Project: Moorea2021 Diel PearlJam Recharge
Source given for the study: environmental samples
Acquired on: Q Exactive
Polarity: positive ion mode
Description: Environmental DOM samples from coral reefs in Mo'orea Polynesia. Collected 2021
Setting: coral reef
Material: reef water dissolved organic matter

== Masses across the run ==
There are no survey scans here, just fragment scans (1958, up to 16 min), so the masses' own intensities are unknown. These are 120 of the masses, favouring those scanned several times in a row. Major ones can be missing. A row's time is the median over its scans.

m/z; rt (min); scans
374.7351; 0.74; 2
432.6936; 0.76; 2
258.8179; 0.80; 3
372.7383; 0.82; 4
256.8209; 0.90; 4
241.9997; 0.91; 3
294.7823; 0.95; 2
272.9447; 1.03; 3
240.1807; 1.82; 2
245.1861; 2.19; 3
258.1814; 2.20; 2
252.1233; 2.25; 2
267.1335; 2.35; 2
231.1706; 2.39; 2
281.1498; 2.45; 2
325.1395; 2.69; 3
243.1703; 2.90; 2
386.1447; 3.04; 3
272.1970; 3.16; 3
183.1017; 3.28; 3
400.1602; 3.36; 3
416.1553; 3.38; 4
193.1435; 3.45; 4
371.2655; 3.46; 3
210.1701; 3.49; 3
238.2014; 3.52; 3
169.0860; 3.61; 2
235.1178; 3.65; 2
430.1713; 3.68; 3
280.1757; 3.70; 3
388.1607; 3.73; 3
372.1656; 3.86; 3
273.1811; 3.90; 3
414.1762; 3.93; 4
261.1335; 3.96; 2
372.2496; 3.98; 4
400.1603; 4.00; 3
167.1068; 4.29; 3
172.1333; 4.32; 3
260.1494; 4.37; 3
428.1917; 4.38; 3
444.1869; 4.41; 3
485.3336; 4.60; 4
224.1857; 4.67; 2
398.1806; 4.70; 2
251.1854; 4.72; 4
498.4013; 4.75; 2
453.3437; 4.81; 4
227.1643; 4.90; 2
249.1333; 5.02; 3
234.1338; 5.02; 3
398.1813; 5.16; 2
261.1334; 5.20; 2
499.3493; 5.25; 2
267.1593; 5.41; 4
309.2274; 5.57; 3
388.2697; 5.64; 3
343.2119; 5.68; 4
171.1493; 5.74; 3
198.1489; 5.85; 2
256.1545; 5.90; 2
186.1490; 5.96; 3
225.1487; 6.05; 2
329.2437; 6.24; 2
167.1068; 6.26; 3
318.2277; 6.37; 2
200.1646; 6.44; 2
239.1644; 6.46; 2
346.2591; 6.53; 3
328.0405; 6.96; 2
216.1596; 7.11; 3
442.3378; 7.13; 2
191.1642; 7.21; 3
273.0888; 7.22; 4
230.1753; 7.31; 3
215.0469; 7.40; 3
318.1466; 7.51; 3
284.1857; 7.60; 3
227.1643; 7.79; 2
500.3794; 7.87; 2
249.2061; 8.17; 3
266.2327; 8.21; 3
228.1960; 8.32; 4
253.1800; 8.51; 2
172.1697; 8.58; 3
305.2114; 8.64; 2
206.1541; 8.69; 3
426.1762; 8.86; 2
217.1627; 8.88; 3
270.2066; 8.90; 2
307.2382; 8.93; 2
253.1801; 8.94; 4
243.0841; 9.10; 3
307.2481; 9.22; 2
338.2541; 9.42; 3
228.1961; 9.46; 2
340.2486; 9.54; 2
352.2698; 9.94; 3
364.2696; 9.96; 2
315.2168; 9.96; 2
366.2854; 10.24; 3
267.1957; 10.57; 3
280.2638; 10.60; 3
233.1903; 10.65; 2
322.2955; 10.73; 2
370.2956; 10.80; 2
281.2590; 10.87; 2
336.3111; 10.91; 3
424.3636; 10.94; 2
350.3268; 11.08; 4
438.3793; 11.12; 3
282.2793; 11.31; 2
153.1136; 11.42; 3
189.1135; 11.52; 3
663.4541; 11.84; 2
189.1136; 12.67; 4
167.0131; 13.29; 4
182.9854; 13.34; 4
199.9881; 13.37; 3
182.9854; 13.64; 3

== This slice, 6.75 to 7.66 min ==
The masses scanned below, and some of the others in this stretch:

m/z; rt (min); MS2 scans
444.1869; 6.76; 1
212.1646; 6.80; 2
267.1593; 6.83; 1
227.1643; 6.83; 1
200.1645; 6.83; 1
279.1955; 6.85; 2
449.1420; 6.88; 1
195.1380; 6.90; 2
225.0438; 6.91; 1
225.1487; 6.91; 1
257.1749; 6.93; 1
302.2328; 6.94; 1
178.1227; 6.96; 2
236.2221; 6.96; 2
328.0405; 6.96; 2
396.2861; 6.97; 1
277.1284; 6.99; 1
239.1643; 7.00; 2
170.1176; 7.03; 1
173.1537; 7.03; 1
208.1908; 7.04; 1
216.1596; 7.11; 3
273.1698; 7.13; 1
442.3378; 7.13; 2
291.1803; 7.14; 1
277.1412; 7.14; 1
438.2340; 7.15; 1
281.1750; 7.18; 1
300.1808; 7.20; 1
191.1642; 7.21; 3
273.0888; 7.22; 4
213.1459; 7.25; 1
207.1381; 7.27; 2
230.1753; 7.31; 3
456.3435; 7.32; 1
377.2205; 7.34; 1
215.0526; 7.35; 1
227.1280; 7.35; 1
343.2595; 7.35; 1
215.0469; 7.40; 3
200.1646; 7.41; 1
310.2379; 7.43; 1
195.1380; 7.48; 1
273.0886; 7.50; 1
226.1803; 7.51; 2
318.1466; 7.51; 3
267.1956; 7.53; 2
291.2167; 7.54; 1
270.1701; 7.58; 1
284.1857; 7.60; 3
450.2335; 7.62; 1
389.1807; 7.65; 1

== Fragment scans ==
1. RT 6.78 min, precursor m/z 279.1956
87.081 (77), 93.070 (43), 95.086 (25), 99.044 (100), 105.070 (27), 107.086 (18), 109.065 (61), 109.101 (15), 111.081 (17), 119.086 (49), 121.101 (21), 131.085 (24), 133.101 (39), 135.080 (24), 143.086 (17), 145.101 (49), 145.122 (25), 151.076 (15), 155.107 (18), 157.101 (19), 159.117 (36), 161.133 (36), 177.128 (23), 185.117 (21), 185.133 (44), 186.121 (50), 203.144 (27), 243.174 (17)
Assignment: Likely formula C17H26O3 ([M+H]+, ion C17H27O3+).
Assigned peaks: 243.174: C17H23O+ | 203.144: C14H19O+ | 185.133: C14H17+ | 185.117: C10H17O3+ | 177.128: C12H17O+ | 161.133: C12H17+ | 159.117: C12H15+ | 155.107: C9H15O2+ | 151.076: C9H11O2+ | 145.122: C8H17O2+ | 145.101: C11H13+ | 143.086: C11H11+ | 135.080: C9H11O+ | 133.101: C10H13+ | 131.085: C10H11+ | 121.101: C9H13+ | 119.086: C9H11+ | 111.081: C7H11O+ | 109.101: C8H13+ | 109.065: C7H9O+ | 107.086: C8H11+ | 105.070: C8H9+ | 99.044: C5H7O2+ | 95.086: C7H11+ | 93.070: C7H9+ | 87.081: C5H11O+

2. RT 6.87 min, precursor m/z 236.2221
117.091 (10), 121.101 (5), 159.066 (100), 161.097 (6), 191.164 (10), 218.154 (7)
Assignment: Unassigned.

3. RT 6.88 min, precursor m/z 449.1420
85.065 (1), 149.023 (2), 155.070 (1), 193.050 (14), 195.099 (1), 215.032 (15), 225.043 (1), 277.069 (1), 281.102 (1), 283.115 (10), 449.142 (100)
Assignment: Likely formula C20H26O10 ([M+Na]+, ion C20H26NaO10+).
Ranked candidates for C20H26O10 [M+Na]+: 0.12 O=C(O)CCCCC(=O)OCCOCCOCCOC(=O)c1ccc(C(=O)O)cc1 (in silico) | 0.88 not listed
Assigned peaks: 449.142: C20H26NaO10+ precursor | 283.115: C12H20NaO6+ | 281.102: C14H17O6+ | 277.069: C12H14NaO6+ | 215.032: C10H8NaO4+ | 195.099: C9H16NaO3+ | 193.050: C10H9O4+ | 155.070: C8H11O3+ | 149.023: C8H5O3+ | 85.065: C5H9O+

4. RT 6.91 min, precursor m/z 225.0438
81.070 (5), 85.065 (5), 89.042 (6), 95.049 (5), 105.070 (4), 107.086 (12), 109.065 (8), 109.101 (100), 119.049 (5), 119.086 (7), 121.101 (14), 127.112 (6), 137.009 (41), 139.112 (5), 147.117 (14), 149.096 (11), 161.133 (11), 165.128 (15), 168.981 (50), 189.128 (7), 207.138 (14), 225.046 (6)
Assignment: Losses from the precursor: C4H8 to 168.981. Small ions: 109.065 C7H9O+, 85.065 C5H9O+, 81.070 C6H9+.

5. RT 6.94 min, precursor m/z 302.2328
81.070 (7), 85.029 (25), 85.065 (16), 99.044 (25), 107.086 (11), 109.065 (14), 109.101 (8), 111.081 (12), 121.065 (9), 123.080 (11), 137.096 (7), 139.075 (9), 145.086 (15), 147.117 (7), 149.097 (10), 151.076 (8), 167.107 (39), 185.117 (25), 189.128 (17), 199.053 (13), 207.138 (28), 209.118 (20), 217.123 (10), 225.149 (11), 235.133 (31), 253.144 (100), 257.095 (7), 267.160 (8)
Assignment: Tentative composition C16H32NO4+. This scan alone may not settle the call.
Assigned peaks: 225.149: C13H21O3+ | 207.138: C13H19O2+ | 189.128: C13H17O+ | 185.117: C10H17O3+ | 151.076: C9H11O2+ | 149.097: C10H13O+ | 147.117: C11H15+ | 145.086: C7H13O3+ | 139.075: C8H11O2+ | 137.096: C9H13O+ | 123.080: C8H11O+ | 121.065: C8H9O+ | 111.081: C7H11O+ | 109.101: C8H13+ | 109.065: C7H9O+ | 107.086: C8H11+ | 99.044: C5H7O2+ | 85.065: C5H9O+ | 85.029: C4H5O2+ | 81.070: C6H9+

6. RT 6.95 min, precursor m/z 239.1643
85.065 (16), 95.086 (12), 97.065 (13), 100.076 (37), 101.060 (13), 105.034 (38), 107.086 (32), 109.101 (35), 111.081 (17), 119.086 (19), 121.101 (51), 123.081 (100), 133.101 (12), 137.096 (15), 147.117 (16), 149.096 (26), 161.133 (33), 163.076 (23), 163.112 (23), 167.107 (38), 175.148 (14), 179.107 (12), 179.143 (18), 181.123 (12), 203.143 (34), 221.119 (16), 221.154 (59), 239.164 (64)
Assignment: Likely formula C14H22O3 ([M+H]+, ion C14H23O3+).
Assigned peaks: 239.164: C14H23O3+ precursor | 221.154: C14H21O2+ | 203.143: C14H19O+ | 181.123: C11H17O2+ | 179.143: C12H19O+ | 179.107: C11H15O2+ | 175.148: C13H19+ | 167.107: C10H15O2+ | 163.112: C11H15O+ | 161.133: C12H17+ | 149.096: C10H13O+ | 147.117: C11H15+ | 137.096: C9H13O+ | 133.101: C10H13+ | 123.081: C8H11O+ | 121.101: C9H13+ | 119.086: C9H11+ | 111.081: C7H11O+ | 109.101: C8H13+ | 107.086: C8H11+ | 105.034: C7H5O+ | 101.060: C5H9O2+ | 97.065: C6H9O+ | 95.086: C7H11+ | 85.065: C5H9O+

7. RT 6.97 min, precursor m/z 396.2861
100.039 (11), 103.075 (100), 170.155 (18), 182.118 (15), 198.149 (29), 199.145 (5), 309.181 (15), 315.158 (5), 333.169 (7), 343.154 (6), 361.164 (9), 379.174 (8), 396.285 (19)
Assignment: Formula candidates: C21H38N3O4+, score 0.70. The first would be C21H37N3O4 as [M+H]+. Under C21H38N3O4+: fragments: 309.181 C16H25N2O4+, 199.145 C10H19N2O2+, 198.149 C11H20NO2+, 182.118 C10H16NO2+, 170.155 C10H20NO+, 103.075 C5H11O2+, 100.039 C4H6NO2+.

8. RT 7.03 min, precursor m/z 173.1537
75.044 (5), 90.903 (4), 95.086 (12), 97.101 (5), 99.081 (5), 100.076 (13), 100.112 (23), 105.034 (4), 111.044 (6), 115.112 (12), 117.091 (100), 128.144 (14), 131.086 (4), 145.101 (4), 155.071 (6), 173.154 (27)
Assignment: Likely formula C10H20O2 ([M+H]+, ion C10H21O2+).
Assigned peaks: 173.154: C10H21O2+ precursor | 117.091: C6H13O2+ | 115.112: C7H15O+ | 99.081: C6H11O+ | 97.101: C7H13+ | 95.086: C7H11+ | 75.044: C3H7O2+

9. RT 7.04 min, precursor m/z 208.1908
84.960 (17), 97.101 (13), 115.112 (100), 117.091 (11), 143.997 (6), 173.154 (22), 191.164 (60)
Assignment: Likely formula C10H22O3 ([M+NH4]+, ion C10H26NO3+).
Ranked candidates for C10H22O3 [M+NH4]+: 0.15 1-(1-butoxypropan-2-yloxy)propan-2-ol, CCCCOCC(C)OCC(C)O | 0.85 not listed
Assigned peaks: 191.164: C10H23O3+ | 173.154: C10H21O2+ | 115.112: C7H15O+ | 97.101: C7H13+

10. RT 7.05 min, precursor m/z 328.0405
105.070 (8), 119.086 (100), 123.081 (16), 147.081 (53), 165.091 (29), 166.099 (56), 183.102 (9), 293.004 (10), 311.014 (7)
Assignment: Formula candidates: C14H15ClNO4S+, score 0.44. Losses from the precursor: H2O + NH3 to 293.004. Small ions: 123.081 C8H11O+, 119.086 C9H11+, 105.070 C8H9+.

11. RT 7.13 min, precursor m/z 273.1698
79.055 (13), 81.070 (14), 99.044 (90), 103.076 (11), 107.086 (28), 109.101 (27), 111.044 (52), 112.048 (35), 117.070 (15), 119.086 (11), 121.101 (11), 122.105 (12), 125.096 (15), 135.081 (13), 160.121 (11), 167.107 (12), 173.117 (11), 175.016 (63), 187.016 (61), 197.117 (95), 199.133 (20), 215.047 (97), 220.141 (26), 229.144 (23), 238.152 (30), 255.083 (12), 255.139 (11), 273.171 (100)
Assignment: Tentative composition C14H25O5+. Another ion of the same compound would help confirm this.
Assigned peaks: 273.171: C14H25O5+ precursor | 229.144: C12H21O4+ | 199.133: C11H19O3+ | 197.117: C11H17O3+ | 173.117: C9H17O3+ | 167.107: C10H15O2+ | 135.081: C9H11O+ | 125.096: C8H13O+ | 121.101: C9H13+ | 119.086: C9H11+ | 117.070: C9H9+ | 111.044: C6H7O2+ | 109.101: C8H13+ | 107.086: C8H11+ | 103.076: C5H11O2+ | 99.044: C5H7O2+ | 81.070: C6H9+ | 79.055: C6H7+

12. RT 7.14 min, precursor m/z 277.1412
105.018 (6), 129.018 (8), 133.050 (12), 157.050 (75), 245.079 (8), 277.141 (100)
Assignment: Tentative composition C14H22NaO4+. Another ion of the same compound would help confirm this.
Assigned peaks: 277.141: C14H22NaO4+ precursor | 157.050: C7H9O4+ | 133.050: C5H9O4+ | 129.018: C5H5O4+ | 105.018: C3H5O4+

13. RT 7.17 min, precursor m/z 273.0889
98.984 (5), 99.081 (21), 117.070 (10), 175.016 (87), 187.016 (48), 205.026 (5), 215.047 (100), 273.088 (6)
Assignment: Tentative composition C12H18O5P+.
Assigned peaks: 273.088: C12H18O5P+ precursor | 215.047: C9H12O4P+ | 205.026: C7H10O5P+ | 187.016: C7H8O4P+ | 175.016: C6H8O4P+ | 117.070: C9H9+ | 99.081: C6H11O+ | 98.984: H4O4P+

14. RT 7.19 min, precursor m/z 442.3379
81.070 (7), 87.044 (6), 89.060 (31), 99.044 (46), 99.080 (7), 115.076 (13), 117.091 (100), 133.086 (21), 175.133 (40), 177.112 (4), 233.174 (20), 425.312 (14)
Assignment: [M+NH4]+ of C21H44O8; a weak lead is PPG (7), CC(O)COC(C)COC(C)COC(C)COC(C)COC(C)COC(C)CO or something close to it.
Assigned peaks: 425.312: C21H45O8+ | 233.174: C12H25O4+ | 177.112: C8H17O4+ | 175.133: C9H19O3+ | 133.086: C6H13O3+ | 117.091: C6H13O2+ | 115.076: C6H11O2+ | 99.080: C6H11O+ | 99.044: C5H7O2+ | 89.060: C4H9O2+ | 87.044: C4H7O2+ | 81.070: C6H9+

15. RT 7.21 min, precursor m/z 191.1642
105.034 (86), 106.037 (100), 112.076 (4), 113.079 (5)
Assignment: The ion is C10H23O3+. This scan alone may not settle the call.

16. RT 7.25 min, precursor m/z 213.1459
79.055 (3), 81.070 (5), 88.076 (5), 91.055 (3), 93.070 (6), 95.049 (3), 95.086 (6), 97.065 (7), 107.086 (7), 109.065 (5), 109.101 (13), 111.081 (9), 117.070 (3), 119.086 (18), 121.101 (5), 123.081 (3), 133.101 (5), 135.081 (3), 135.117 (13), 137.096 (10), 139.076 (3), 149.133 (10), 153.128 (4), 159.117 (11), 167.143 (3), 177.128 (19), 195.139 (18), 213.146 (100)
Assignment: Small ions: 139.076 C8H11O2+, 137.096 C9H13O+.

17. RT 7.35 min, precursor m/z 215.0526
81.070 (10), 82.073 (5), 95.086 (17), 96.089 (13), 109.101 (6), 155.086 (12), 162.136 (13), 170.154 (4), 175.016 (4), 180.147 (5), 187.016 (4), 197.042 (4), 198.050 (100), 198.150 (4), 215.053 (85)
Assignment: Tentative composition C13H11OS+.
Ranked candidates for C13H10OS [M+H]+: 0.22 9H-thioxanthene 10-oxide, O=S1c2ccccc2Cc2ccccc21 | 0.04 1-methyldibenzothiophene 5-oxide, Cc1cccc2c1-c1ccccc1S2=O | 0.74 not listed
Assigned peaks: 215.053: C13H11OS+ precursor | 198.050: C13H10S+• | 197.042: C13H9S+ | 155.086: C12H11+

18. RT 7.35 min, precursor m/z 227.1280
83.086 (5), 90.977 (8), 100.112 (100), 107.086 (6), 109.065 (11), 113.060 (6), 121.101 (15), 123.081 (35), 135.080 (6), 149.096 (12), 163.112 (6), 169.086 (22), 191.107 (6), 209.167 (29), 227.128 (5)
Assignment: Likely formula C12H18O4 ([M+H]+, ion C12H19O4+).

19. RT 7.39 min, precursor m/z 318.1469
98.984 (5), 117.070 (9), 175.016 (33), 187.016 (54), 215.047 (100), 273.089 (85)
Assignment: Formula candidates: C14H25NO5P+, score 0.51. The first would be C14H24NO5P as [M+H]+. Under C14H25NO5P+: peaks explained: 273.089 C12H18O5P+, 215.047 C9H12O4P+, 187.016 C7H8O4P+, 175.016 C6H8O4P+, 117.070 C9H9+, 98.984 H4O4P+. Losses from the precursor: C2H7N to 273.089.

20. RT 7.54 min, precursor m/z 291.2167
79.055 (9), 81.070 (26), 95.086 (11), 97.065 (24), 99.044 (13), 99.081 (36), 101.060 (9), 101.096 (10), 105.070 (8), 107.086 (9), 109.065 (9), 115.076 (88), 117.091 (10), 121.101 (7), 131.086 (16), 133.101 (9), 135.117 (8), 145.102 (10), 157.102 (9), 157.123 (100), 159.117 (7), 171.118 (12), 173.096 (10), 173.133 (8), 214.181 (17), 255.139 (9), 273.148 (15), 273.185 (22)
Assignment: Likely formula C15H30O5 ([M+H]+, ion C15H31O5+).
Assigned peaks: 173.133: C13H17+ | 159.117: C12H15+ | 157.123: C9H17O2+ | 145.102: C11H13+ | 135.117: C10H15+ | 133.101: C10H13+ | 131.086: C10H11+ | 121.101: C9H13+ | 117.091: C6H13O2+ | 115.076: C6H11O2+ | 109.065: C7H9O+ | 107.086: C8H11+ | 105.070: C8H9+ | 101.096: C6H13O+ | 101.060: C5H9O2+ | 99.081: C6H11O+ | 99.044: C5H7O2+ | 97.065: C6H9O+ | 95.086: C7H11+ | 81.070: C6H9+ | 79.055: C6H7+

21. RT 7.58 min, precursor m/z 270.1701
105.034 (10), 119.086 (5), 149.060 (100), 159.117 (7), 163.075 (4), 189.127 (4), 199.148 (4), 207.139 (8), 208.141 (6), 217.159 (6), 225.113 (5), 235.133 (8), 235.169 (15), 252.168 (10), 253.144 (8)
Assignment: Likely formula C14H20O4 ([M+NH4]+, ion C14H24NO4+). Much of the strong signal is not assigned to this ion.

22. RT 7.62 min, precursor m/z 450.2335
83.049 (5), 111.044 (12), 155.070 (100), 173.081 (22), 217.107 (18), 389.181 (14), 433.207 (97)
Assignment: [M+NH4]+ of C20H32O10, probably 1,4,7,14,17,20-hexaoxacyclohexacosane-8,13,21,26-tetrone, O=C1CCCCC(=O)OCCOCCOC(=O)CCCCC(=O)OCCOCCO1. Likely class: Carboxylic acids and derivatives.
Ranked candidates for C20H32O10 [M+NH4]+: 0.73 1,4,7,14,17,20-hexaoxacyclohexacosane-8,13,21,26-tetrone, O=C1CCCCC(=O)OCCOCCOC(=O)CCCCC(=O)OCCOCCO1 | 0.27 not listed
Assigned peaks: 433.207: C20H33O10+ | 389.181: C18H29O9+ | 217.107: C10H17O5+ | 173.081: C8H13O4+ | 155.070: C8H11O3+ | 111.044: C6H7O2+ | 83.049: C5H7O+

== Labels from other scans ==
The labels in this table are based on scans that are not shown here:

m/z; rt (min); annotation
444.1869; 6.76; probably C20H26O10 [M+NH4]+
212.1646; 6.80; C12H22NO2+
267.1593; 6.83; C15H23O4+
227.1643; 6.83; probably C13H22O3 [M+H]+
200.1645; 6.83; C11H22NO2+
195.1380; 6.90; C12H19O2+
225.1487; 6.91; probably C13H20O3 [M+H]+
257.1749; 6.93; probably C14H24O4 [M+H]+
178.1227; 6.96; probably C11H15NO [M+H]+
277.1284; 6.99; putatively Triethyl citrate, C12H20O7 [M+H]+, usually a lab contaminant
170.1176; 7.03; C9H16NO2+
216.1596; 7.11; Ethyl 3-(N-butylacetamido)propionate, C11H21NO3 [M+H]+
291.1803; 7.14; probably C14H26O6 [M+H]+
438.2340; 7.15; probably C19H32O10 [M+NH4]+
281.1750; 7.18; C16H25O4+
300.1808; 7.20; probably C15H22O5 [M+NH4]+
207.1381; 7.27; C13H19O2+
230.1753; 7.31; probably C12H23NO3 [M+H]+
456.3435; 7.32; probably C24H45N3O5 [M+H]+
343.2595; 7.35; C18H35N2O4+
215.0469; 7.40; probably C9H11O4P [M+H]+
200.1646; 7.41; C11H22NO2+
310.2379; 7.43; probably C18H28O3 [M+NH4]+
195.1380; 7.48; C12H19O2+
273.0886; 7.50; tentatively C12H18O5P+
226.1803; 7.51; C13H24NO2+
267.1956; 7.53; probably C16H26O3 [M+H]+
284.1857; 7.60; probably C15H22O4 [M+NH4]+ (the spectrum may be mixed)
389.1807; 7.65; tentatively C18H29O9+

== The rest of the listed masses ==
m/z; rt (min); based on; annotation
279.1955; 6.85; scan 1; probably C17H26O3 [M+H]+
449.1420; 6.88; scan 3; probably C20H26O10 [M+Na]+
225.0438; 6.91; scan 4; unknown
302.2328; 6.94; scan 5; tentatively C16H32NO4+
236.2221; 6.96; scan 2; unknown
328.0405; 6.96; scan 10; unknown
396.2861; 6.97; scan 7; unknown
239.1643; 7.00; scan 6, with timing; probably [M+H-H2O]+ of the molecule that gives 257.1749 (C14H24O4)
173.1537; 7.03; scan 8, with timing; probably [M+H-H2O]+ of the molecule that gives 208.1908 (C10H22O3)
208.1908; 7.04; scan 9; probably C10H22O3 [M+NH4]+
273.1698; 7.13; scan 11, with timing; probably [M+H-H2O]+ of the molecule that gives 291.1803 (C14H26O6)
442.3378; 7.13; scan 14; tentatively PPG (7) or an isomer, C21H44O8 [M+NH4]+, usually a lab contaminant
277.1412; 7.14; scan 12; tentatively C14H22NaO4+
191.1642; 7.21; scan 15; probably C10H23O3+
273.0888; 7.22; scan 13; tentatively C12H18O5P+
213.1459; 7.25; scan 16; unknown
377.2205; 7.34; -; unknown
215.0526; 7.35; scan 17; tentatively C13H11OS+
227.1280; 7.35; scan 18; probably C12H18O4 [M+H]+
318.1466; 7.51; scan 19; unknown
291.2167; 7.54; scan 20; probably C15H30O5 [M+H]+
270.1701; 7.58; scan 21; probably C14H20O4 [M+NH4]+ (the spectrum may be mixed)
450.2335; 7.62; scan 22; likely 1,4,7,14,17,20-hexaoxacyclohexacosane-8,13,21,26-tetrone, C20H32O10 [M+NH4]+, usually a lab contaminant

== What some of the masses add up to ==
- At 6.93 min, 2 masses probably come from one molecule, C14H24O4: 257.1749 [M+H]+ and 239.1643 [M+H-H2O]+.
- At 7.04 min, 2 masses probably come from one molecule, C10H22O3: 208.1908 [M+NH4]+ and 173.1537 [M+H-H2O]+.
- At 7.14 min, 2 masses probably come from one molecule, C14H26O6: 291.1803 [M+H]+ and 273.1698 [M+H-H2O]+.